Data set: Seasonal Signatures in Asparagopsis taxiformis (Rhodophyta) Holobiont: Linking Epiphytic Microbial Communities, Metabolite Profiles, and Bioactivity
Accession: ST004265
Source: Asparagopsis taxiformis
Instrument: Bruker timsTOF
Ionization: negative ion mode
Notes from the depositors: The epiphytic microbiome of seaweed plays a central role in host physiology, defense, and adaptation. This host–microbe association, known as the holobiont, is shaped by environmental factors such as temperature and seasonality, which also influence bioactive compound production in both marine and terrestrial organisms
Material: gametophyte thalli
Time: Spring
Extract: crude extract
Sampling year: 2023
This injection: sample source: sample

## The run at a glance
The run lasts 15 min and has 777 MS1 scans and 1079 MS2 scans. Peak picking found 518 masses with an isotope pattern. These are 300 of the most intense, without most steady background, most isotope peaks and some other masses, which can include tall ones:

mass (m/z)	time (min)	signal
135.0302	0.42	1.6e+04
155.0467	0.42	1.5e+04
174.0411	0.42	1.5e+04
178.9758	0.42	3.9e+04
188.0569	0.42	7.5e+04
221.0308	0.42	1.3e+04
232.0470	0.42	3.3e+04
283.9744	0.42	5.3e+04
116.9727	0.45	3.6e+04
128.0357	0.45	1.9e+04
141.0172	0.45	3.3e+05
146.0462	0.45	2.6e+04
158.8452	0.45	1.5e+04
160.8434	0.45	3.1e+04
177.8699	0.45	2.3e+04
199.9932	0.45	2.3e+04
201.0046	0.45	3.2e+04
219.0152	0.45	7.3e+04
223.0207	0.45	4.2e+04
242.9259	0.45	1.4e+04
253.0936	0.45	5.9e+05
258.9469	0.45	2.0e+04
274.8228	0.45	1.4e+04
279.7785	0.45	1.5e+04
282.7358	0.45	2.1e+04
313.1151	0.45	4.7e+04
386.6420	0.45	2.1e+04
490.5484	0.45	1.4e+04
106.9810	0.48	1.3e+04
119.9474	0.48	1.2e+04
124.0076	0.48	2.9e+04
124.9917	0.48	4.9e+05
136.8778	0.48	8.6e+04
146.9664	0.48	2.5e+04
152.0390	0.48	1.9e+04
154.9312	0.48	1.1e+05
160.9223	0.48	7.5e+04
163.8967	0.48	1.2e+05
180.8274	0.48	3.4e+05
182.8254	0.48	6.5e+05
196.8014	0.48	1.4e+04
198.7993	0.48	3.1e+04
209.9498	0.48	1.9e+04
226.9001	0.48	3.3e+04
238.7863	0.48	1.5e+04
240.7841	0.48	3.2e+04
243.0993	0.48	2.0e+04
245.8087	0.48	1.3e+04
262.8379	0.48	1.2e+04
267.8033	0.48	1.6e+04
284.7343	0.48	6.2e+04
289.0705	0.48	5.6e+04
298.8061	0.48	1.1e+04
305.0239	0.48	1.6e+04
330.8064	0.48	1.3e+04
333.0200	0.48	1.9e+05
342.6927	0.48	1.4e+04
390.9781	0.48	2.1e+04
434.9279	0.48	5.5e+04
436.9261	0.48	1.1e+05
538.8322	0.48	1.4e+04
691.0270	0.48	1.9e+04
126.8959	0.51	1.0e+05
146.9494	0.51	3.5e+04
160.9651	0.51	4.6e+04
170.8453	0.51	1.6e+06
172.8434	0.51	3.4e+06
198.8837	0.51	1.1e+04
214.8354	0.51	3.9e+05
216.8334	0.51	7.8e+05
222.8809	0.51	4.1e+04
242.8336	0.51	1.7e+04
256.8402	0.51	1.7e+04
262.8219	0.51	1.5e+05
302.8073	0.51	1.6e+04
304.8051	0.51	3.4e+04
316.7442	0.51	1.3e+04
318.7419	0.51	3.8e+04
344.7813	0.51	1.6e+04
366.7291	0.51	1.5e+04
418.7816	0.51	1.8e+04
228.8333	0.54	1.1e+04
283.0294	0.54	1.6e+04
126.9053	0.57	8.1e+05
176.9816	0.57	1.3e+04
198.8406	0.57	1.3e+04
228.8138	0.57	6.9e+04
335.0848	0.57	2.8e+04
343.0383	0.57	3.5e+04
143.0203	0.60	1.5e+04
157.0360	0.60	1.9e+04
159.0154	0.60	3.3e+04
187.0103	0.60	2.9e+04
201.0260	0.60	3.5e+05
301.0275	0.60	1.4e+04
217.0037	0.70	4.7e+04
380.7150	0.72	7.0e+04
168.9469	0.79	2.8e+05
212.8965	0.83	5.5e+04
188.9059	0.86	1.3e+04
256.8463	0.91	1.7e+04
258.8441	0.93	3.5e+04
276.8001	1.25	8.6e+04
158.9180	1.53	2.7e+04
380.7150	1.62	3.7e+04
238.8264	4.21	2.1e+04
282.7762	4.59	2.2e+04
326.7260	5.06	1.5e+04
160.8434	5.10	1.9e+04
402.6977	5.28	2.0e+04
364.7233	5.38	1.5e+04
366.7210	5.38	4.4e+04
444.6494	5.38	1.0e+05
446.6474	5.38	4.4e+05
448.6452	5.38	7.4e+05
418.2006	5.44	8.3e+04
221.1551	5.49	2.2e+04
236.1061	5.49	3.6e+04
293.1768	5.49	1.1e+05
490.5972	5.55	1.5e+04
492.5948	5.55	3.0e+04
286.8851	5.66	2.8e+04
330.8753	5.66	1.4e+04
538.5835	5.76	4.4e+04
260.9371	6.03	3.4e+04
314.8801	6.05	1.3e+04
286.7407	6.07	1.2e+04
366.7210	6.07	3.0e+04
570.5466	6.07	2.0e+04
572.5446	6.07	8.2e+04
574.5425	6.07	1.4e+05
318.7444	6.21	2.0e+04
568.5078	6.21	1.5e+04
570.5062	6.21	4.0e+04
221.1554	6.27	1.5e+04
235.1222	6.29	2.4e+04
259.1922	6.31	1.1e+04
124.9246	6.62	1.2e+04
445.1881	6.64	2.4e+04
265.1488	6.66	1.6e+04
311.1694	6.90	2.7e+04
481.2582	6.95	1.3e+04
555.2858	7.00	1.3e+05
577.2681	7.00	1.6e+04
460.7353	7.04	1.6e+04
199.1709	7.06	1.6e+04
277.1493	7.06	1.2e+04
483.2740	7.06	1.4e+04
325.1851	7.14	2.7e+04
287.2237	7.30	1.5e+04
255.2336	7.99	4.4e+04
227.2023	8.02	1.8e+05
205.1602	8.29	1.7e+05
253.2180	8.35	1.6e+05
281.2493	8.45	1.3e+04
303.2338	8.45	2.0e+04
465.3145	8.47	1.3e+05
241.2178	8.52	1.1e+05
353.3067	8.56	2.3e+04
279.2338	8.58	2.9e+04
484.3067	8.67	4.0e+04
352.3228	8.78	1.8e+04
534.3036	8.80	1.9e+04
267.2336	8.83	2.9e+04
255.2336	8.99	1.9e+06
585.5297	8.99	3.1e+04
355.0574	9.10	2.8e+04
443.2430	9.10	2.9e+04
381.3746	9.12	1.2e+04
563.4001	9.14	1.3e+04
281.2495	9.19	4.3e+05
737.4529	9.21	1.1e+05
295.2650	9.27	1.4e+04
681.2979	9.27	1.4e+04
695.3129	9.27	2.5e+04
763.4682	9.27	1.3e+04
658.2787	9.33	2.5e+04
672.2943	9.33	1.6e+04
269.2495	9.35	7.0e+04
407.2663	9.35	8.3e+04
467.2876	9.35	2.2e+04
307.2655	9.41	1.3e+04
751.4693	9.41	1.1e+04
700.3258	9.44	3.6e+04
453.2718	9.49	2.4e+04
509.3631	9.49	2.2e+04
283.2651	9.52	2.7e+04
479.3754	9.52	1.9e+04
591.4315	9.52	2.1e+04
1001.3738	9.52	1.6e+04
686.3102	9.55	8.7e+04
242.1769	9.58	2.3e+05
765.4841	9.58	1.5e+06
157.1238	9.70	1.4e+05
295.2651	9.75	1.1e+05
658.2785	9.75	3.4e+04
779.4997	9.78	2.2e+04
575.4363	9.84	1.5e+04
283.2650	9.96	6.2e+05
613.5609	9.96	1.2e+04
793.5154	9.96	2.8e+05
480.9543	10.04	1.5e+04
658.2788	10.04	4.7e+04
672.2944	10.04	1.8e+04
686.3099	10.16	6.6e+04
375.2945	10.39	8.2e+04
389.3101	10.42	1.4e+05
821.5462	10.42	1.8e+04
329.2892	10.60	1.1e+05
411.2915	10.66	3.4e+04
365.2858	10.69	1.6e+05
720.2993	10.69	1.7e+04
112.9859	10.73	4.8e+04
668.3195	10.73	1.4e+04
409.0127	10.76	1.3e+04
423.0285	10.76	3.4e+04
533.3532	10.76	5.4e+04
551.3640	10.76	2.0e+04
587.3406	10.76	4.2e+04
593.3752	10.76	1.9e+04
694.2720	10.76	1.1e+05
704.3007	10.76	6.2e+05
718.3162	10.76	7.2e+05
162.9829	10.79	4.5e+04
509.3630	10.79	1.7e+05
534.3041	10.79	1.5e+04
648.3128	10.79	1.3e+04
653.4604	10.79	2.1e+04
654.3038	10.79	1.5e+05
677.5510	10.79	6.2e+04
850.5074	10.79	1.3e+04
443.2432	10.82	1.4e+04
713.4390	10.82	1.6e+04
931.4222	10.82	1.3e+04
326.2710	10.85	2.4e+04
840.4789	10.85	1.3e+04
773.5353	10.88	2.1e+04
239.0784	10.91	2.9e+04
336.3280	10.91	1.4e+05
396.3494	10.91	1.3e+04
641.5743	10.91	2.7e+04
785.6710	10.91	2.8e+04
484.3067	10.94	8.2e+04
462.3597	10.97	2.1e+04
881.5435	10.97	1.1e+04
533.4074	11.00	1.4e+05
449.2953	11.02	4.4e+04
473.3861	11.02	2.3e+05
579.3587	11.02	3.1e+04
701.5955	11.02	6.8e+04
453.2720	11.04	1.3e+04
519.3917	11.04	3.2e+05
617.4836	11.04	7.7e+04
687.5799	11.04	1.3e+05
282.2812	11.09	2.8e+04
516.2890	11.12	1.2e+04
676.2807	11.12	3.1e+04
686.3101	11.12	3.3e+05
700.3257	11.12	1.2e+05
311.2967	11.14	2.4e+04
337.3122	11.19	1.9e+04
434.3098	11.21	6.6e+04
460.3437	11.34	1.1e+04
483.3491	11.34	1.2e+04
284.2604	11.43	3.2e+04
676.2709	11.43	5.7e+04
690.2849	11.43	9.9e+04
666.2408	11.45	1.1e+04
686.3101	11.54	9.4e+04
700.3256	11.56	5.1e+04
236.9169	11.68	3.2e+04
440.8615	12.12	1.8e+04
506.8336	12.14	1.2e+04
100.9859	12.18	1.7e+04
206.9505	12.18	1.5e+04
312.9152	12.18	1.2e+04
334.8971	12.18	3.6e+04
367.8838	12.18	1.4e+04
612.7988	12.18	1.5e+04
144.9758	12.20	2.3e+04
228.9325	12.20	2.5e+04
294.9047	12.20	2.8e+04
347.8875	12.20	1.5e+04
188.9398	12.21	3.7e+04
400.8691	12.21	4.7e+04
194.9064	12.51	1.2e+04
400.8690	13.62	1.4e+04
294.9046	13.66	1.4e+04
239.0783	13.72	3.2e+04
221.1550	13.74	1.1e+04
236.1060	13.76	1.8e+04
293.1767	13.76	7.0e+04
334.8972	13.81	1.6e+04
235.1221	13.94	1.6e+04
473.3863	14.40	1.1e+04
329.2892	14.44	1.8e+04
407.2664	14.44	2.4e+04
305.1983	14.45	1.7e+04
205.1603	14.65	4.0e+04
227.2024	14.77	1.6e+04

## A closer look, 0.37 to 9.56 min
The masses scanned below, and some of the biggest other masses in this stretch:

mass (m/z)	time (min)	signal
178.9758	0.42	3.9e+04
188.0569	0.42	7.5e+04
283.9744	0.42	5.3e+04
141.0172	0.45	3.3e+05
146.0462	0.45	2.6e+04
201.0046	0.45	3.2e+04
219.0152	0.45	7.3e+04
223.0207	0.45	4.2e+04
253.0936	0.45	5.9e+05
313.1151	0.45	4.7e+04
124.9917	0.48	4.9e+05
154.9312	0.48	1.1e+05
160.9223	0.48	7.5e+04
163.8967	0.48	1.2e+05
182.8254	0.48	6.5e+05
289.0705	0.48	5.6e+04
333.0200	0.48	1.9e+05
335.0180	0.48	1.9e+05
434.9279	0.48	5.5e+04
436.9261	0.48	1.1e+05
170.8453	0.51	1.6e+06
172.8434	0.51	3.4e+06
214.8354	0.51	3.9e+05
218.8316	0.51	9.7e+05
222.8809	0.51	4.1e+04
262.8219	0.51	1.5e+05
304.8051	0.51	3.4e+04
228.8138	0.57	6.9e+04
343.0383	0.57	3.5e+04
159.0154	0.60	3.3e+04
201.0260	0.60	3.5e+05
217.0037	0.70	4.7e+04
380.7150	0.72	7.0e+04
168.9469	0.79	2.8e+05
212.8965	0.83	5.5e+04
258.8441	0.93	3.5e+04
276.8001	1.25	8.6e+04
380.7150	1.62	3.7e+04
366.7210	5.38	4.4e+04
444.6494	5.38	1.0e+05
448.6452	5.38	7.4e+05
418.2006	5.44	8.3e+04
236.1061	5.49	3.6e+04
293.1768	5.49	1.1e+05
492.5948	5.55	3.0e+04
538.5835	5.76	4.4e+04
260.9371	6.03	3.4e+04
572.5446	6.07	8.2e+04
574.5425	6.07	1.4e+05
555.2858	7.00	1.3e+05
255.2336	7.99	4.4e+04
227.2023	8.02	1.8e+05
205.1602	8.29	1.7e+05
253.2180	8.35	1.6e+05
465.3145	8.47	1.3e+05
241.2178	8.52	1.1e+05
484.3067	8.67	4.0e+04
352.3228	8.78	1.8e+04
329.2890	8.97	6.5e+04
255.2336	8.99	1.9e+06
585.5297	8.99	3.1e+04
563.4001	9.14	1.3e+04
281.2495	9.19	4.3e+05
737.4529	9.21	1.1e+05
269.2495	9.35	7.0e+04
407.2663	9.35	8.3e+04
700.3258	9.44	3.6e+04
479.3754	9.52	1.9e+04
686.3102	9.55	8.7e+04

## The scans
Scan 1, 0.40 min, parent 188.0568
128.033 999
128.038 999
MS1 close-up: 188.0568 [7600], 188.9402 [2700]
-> Composition C7H10NO5-; not identified further. This scan alone may not settle the call. Much of the strong signal is not assigned to this ion.

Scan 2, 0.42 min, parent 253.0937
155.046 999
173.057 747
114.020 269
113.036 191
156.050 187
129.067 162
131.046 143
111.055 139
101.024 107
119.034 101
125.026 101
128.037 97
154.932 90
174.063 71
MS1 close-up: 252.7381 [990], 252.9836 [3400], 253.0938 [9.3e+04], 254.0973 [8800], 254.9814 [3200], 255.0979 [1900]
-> Composition C9H17O8-; not identified further. This scan alone may not settle the call. Much of the strong signal is not assigned to this ion.

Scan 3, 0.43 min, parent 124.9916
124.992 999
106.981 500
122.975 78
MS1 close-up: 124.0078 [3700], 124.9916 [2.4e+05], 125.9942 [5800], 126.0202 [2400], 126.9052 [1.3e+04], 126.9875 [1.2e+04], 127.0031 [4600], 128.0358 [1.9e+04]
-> Ion C2H5O4S-, likely [M-H]- of C2H6O4S; structure open.
Candidates for C2H6O4S [M-H]-, with the chance of each: Isethionic acid, O=S(=O)(O)CCO: 0.50; 1-hydroxyethane-1-sulfonic acid, CC(O)S(=O)(=O)O: 0.05; not listed: 0.45
Annotated peaks: m/z 106.981 C2H3O3S-; m/z 124.992 C2H5O4S- (precursor)

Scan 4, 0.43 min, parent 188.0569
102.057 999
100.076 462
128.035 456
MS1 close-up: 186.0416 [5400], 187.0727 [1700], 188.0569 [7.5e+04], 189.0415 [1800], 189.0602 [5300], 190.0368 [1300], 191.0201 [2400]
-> Composition C7H10NO5-; not identified further. Likely class: Carboxylic acids and derivatives.
Annotated peaks: m/z 100.076 C5H10NO-; m/z 102.057 C4H8NO2-; m/z 128.035 C5H6NO3-

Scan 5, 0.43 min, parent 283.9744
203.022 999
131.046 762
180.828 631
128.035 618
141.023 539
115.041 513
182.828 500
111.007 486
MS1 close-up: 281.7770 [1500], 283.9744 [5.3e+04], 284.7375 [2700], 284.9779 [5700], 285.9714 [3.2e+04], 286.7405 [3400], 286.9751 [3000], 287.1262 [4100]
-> Reads as inorganic or metal-containing ion. This scan alone may not settle the call.

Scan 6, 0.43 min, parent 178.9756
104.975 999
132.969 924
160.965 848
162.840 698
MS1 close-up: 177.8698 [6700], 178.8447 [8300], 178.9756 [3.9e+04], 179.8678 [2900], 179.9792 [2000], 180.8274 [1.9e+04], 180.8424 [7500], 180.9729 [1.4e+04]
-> Best ion formula, uncertain: C5H4ClO5-.
Annotated peaks: m/z 104.975 C3H2ClO2-; m/z 132.969 C4H2ClO3-; m/z 160.965 C5H2ClO4-

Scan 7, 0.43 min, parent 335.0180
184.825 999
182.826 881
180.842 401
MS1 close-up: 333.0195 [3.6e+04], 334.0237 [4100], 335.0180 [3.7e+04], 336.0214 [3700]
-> Reads as inorganic or metal-containing ion.

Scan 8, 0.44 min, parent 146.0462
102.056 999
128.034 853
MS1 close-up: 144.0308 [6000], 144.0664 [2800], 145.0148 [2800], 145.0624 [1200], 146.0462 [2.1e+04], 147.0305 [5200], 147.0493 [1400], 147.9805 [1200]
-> Best structure, with high confidence: glutamic acid, NC(CCC(=O)O)C(=O)O (C5H9NO4, [M-H]-). Likely class: Carboxylic acids and derivatives.
Candidates for C5H9NO4 [M-H]-, with the chance of each: glutamic acid, NC(CCC(=O)O)C(=O)O: 0.96; not listed: 0.04
Annotated peaks: m/z 102.056 C4H8NO2-; m/z 128.034 C5H6NO3-

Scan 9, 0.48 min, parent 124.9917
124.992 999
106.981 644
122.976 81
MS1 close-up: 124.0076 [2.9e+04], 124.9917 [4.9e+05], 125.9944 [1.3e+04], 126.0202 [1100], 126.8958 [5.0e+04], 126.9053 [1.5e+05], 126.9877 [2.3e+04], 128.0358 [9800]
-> Ion C2H5O4S-, likely [M-H]- of C2H6O4S; structure open.
Candidates for C2H6O4S [M-H]-, with the chance of each: Isethionic acid, O=S(=O)(O)CCO: 0.50; 1-hydroxyethane-1-sulfonic acid, CC(O)S(=O)(=O)O: 0.05; not listed: 0.45
Annotated peaks: m/z 106.981 C2H3O3S-; m/z 124.992 C2H5O4S- (precursor)

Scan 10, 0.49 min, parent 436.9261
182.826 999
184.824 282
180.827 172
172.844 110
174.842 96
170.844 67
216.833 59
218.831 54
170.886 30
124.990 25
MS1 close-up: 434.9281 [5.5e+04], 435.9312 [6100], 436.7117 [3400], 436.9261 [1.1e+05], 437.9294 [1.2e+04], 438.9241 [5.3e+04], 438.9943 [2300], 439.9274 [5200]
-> Reads as inorganic or metal-containing ion.

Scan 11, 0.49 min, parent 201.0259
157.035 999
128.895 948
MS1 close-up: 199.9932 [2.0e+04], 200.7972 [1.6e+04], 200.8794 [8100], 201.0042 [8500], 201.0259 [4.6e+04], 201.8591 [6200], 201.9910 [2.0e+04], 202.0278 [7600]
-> Best ion formula, uncertain: C5H5N4O5-. This scan alone may not settle the call.

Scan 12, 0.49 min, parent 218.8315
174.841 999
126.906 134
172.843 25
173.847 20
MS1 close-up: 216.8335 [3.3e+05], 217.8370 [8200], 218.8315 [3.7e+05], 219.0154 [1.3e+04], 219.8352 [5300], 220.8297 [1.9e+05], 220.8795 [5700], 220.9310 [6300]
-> Reads as inorganic or metal-containing ion.

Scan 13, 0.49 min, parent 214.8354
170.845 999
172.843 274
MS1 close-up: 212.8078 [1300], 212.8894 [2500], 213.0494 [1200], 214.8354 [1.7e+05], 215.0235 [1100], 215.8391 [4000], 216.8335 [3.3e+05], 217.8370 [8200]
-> [M-H]- of C2H2Br2O2, probably Dibromoacetic acid, O=C(O)C(Br)Br. Likely class: Carboxylic acids and derivatives.
Candidates for C2H2Br2O2 [M-H]-, with the chance of each: Dibromoacetic acid, O=C(O)C(Br)Br: 0.81; not listed: 0.19
Annotated peaks: m/z 170.845 CHBr2-

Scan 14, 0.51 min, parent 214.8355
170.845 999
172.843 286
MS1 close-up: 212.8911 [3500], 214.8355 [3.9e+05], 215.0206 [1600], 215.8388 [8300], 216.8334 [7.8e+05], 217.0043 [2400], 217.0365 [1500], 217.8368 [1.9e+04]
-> [M-H]- of C2H2Br2O2, probably Dibromoacetic acid, O=C(O)C(Br)Br. Likely class: Carboxylic acids and derivatives.
Candidates for C2H2Br2O2 [M-H]-, with the chance of each: Dibromoacetic acid, O=C(O)C(Br)Br: 0.81; not listed: 0.19
Annotated peaks: m/z 170.845 CHBr2-

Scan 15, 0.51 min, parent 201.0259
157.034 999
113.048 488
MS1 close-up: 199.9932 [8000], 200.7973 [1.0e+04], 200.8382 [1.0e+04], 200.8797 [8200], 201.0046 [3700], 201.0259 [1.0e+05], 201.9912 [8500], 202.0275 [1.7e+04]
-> Best ion formula, uncertain: C5H5N4O5-. This scan alone may not settle the call.

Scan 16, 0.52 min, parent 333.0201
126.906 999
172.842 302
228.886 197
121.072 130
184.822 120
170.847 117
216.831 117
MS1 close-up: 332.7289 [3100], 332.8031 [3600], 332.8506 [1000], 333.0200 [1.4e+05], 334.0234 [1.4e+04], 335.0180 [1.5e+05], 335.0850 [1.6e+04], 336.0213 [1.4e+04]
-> Best ion formula, uncertain: C9H18BrO8-. This scan alone may not settle the call. Much of the strong signal is not assigned to this ion.

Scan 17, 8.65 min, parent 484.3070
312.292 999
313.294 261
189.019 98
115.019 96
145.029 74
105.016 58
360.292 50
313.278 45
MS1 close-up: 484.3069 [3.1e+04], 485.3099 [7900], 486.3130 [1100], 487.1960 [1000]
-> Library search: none. Tentative formulas, best first: C29H42NO5- 0.84. Top candidate: [M-H]- of C29H43NO5. Assuming C29H42NO5-: assigned ions: 360.292 C23H38NO2-, 145.029 C9H5O2-.

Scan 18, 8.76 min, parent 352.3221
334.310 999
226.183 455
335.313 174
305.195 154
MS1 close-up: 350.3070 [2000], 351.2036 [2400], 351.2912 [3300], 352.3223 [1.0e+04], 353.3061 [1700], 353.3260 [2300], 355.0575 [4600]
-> Composition C22H42NO2-; not identified further. This scan alone may not settle the call.
Annotated peaks: m/z 334.310 C22H40NO-

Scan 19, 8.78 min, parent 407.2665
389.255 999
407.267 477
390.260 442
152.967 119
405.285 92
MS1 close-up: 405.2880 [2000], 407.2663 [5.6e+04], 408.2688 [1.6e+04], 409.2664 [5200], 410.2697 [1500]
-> Best ion formula, uncertain: C20H39O8-. This scan alone may not settle the call.
Annotated peaks: m/z 389.255 C20H37O7-; m/z 407.267 C20H39O8- (precursor)

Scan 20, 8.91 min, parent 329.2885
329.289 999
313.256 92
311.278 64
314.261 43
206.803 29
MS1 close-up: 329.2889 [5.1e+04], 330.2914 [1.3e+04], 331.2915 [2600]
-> Best ion formula, uncertain: C20H41OS-. This scan alone may not settle the call.
Annotated peaks: m/z 311.278 C20H39S-; m/z 313.256 C19H37OS-; m/z 329.289 C20H41OS- (precursor)

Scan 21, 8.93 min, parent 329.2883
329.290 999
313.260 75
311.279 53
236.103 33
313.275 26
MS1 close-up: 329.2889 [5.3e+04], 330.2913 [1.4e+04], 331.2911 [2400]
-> Best ion formula, uncertain: C20H41OS-. This scan alone may not settle the call.

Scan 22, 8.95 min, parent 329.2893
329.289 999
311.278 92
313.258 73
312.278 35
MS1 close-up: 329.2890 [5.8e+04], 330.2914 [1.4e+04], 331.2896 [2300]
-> Best ion formula, uncertain: C20H41OS-. This scan alone may not settle the call.
Annotated peaks: m/z 311.278 C20H39S-; m/z 313.258 C19H37OS-; m/z 329.289 C20H41OS- (precursor)

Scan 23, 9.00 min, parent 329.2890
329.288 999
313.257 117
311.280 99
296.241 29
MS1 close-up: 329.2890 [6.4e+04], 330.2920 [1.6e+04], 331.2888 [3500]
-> Best ion formula, uncertain: C20H41OS-. This scan alone may not settle the call.

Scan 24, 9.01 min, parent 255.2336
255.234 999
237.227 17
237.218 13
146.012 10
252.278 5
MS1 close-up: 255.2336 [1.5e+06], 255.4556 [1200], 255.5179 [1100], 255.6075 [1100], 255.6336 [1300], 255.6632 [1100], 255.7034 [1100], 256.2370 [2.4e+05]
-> Best ion formula, uncertain: C16H31O2-.

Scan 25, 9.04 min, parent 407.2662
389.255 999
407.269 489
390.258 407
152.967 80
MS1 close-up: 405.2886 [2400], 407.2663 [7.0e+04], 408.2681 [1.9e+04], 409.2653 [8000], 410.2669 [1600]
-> Composition C20H39O8-; not identified further. This scan alone may not settle the call.
Annotated peaks: m/z 389.255 C20H37O7-; m/z 407.269 C20H39O8- (precursor)

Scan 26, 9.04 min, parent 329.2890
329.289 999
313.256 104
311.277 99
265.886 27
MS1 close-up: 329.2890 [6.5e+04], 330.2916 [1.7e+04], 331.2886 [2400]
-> Best ion formula, uncertain: C20H41OS-. This scan alone may not settle the call.

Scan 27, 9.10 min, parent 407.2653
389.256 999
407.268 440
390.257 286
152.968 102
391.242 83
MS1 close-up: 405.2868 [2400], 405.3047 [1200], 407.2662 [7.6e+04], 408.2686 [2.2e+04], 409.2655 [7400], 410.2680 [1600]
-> Composition C20H39O8-; not identified further. This scan alone may not settle the call.
Annotated peaks: m/z 389.256 C20H37O7-; m/z 407.268 C20H39O8- (precursor)

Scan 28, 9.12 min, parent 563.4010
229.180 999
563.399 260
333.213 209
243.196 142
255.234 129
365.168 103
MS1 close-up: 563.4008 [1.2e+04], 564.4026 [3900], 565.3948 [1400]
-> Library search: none. Tentative formulas, best first: C27H55N4O8- 0.53. Assuming C27H55N4O8-: peaks explained: 365.168 C13H25N4O8-, 333.213 C14H29N4O5-, 255.234 C16H31O2-, 243.196 C14H27O3-, 229.180 C13H25O3-.

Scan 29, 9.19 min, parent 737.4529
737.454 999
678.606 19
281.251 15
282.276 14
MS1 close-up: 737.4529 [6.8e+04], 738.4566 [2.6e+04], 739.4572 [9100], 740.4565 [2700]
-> Best ion formula, uncertain: C37H69O12S-. This scan alone may not settle the call.

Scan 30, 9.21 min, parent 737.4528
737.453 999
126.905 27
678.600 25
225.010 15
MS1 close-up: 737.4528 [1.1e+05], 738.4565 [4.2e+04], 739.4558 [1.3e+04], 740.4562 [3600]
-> Best ion formula, uncertain: C37H69O12S-. This scan alone may not settle the call.

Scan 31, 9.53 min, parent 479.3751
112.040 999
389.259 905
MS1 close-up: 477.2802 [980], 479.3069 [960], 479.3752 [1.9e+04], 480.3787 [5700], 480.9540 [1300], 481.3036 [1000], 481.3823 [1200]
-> Best ion formula, uncertain: C29H51O5-. This ion alone may not settle the call. Much of the strong signal is not assigned to this ion.

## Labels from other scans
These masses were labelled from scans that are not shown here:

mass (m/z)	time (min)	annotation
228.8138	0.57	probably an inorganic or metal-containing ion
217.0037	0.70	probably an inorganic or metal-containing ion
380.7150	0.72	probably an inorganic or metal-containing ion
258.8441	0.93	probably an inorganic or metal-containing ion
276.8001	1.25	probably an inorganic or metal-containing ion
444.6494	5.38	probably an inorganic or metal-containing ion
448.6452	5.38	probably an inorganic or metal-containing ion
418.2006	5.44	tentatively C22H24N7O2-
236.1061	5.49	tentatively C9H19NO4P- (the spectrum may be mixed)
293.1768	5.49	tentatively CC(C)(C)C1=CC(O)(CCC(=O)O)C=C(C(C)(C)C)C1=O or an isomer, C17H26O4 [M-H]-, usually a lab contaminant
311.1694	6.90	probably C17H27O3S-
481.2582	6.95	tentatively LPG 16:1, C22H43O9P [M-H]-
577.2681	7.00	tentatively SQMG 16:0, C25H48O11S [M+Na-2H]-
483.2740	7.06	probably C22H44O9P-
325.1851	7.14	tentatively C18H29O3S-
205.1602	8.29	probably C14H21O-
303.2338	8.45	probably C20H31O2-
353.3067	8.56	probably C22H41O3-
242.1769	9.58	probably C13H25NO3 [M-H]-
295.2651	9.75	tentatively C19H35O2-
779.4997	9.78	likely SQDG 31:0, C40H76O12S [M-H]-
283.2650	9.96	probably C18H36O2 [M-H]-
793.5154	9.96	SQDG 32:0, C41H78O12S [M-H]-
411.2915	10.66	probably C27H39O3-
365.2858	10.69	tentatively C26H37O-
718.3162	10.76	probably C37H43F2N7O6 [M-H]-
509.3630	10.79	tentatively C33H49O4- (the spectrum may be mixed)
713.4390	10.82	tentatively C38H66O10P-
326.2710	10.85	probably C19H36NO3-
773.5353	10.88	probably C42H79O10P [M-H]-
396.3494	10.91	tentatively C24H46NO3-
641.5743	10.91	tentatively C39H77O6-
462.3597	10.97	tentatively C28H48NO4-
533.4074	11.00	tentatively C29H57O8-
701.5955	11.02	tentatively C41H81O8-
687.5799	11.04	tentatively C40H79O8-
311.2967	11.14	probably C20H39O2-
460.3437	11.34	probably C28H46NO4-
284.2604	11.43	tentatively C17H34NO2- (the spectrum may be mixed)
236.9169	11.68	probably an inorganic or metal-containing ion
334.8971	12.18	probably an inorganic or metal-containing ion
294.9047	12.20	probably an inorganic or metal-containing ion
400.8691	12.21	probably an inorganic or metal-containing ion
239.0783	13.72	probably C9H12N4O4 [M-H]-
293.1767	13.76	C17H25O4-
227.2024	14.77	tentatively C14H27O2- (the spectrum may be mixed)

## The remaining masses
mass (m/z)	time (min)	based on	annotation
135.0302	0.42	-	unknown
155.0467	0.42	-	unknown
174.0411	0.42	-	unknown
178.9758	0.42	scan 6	tentatively C5H4ClO5-
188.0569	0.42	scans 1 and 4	probably C7H10NO5- (the spectrum may be mixed)
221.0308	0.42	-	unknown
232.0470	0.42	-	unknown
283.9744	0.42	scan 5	probably an inorganic or metal-containing ion
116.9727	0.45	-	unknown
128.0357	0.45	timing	probably [M-H-H2O]- of the molecule that gives 146.0462 (glutamic acid)
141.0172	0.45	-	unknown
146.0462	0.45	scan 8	glutamic acid, C5H9NO4 [M-H]-
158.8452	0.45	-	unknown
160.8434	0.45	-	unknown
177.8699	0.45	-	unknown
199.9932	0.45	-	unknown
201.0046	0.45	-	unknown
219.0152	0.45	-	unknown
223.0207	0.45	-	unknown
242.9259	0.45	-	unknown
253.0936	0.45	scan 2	probably C9H17O8- (the spectrum may be mixed)
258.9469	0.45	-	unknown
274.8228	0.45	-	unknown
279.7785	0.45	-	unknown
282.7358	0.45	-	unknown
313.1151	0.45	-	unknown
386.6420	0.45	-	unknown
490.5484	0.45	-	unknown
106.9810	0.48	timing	probably [M-H-H2O]- of the molecule that gives 124.9917 (C2H6O4S)
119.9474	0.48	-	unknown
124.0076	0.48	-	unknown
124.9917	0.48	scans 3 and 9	probably C2H6O4S [M-H]-
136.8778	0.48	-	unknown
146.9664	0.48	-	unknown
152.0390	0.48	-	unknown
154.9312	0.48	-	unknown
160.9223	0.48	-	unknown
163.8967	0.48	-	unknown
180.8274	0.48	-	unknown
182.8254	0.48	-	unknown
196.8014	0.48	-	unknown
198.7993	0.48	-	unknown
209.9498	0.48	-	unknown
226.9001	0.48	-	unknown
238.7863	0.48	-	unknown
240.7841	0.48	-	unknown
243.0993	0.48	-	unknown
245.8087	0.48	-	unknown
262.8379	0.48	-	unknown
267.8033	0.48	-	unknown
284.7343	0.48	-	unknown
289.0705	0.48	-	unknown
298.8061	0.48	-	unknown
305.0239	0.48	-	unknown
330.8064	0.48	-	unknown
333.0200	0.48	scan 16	tentatively C9H18BrO8- (the spectrum may be mixed)
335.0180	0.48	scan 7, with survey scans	probably an isotope peak of 333.0200
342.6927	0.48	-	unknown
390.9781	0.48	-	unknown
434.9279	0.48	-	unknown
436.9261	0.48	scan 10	probably an inorganic or metal-containing ion
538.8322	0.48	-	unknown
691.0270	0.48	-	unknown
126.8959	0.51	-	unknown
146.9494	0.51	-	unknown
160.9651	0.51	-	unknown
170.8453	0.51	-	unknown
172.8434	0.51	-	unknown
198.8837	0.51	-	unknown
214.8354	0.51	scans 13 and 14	likely Dibromoacetic acid, C2H2Br2O2 [M-H]-
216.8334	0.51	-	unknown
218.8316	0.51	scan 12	probably an inorganic or metal-containing ion
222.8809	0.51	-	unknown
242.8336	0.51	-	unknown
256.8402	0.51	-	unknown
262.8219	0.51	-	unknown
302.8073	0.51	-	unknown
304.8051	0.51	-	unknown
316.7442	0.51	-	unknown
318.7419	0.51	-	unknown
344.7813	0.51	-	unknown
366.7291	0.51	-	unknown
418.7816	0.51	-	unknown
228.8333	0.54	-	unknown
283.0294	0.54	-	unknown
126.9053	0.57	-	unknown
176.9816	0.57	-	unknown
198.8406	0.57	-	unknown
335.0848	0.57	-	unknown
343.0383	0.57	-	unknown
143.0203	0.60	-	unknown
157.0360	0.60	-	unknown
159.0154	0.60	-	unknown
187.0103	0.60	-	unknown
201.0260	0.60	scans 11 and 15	tentatively C5H5N4O5-
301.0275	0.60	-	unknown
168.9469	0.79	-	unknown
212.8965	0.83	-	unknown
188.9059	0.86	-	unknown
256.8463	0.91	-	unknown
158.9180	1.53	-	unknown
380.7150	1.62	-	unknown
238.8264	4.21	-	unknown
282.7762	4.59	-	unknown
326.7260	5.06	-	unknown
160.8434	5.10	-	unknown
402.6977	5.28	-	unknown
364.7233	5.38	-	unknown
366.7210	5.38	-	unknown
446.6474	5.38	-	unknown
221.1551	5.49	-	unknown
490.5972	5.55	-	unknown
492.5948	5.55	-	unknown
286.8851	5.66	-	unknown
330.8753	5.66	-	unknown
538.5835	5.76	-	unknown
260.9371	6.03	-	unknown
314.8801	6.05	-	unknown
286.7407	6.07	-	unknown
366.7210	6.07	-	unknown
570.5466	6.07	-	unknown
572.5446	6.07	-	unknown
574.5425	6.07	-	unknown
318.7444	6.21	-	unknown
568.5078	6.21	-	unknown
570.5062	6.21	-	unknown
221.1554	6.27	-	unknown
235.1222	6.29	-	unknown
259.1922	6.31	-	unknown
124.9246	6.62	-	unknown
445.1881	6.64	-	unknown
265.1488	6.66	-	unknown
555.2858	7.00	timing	probably [M-H]- of the molecule that gives 577.2681 (tentatively SQMG 16:0)
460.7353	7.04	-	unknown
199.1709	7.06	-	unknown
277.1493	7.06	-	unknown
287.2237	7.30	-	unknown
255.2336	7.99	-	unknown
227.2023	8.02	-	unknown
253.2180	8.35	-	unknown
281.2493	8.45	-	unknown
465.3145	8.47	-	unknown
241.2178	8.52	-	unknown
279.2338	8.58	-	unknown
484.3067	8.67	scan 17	unknown
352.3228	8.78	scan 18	probably C22H42NO2-
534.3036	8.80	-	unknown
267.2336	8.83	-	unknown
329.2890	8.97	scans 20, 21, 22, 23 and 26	tentatively C20H41OS-
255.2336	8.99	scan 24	tentatively C16H31O2-
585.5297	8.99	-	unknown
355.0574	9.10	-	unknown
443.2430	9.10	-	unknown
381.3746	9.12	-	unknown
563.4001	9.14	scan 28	unknown
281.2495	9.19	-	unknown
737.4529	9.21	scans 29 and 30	tentatively C37H69O12S-
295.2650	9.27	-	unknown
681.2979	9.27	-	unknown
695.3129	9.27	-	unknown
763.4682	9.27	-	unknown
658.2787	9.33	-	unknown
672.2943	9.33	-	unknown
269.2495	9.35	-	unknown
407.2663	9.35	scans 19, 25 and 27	tentatively C20H39O8-
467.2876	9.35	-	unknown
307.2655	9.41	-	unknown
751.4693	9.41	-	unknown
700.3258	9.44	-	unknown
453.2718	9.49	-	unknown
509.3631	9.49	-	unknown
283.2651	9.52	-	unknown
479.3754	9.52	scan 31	tentatively C29H51O5- (the spectrum may be mixed)
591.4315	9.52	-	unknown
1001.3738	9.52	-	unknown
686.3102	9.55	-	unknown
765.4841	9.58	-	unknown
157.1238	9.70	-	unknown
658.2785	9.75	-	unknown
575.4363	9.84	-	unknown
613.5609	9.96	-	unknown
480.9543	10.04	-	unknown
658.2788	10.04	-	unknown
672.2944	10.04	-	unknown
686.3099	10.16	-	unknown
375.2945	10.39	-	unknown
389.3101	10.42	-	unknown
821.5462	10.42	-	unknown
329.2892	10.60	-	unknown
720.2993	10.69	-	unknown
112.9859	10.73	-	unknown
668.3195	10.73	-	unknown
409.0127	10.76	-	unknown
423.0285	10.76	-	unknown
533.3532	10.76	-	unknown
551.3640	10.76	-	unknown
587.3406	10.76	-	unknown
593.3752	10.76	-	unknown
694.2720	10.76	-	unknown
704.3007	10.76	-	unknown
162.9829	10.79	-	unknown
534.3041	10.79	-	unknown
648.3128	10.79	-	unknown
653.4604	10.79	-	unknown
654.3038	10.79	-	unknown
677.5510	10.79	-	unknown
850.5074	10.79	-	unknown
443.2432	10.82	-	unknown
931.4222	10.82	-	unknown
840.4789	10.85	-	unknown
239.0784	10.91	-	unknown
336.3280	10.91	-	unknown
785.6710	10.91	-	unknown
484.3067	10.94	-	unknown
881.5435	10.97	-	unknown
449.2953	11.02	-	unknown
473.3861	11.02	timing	probably [M-H]- of the molecule that gives 533.4074 (tentatively C27H54O6)
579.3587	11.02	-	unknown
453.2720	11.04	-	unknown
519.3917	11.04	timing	probably [M+HCOO]- of the molecule that gives 533.4074 (tentatively C27H54O6)
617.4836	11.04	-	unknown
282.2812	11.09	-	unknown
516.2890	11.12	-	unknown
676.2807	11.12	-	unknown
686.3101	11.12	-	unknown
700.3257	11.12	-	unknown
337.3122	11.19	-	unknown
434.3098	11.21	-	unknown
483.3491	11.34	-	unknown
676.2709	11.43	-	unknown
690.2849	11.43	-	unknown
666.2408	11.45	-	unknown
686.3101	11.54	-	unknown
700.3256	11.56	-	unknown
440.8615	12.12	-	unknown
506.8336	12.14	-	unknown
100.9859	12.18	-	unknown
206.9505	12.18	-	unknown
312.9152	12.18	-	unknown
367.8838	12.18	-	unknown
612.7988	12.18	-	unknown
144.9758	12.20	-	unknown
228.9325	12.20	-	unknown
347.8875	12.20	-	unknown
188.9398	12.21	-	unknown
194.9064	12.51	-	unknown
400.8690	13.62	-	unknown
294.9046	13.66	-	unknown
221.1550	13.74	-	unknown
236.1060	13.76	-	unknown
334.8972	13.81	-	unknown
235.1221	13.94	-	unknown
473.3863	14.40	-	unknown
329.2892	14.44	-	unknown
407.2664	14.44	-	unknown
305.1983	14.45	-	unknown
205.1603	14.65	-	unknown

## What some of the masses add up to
- At 0.45 min, 2 masses probably come from one molecule, glutamic acid (C5H9NO4): 146.0462 [M-H]- and 128.0357 [M-H-H2O]-.
- At 0.48 min, 2 masses probably come from one molecule, C2H6O4S: 124.9917 [M-H]- and 106.9810 [M-H-H2O]-.
- At 7.00 min, 2 masses probably come from one molecule, tentatively SQMG 16:0 (C25H48O11S): 577.2681 [M+Na-2H]- and 555.2858 [M-H]-.
- At 11.00 min, 3 masses probably come from one molecule, C27H54O6: 533.4074 [M+CH3COO]-, 473.3861 [M-H]- and 519.3917 [M+HCOO]-.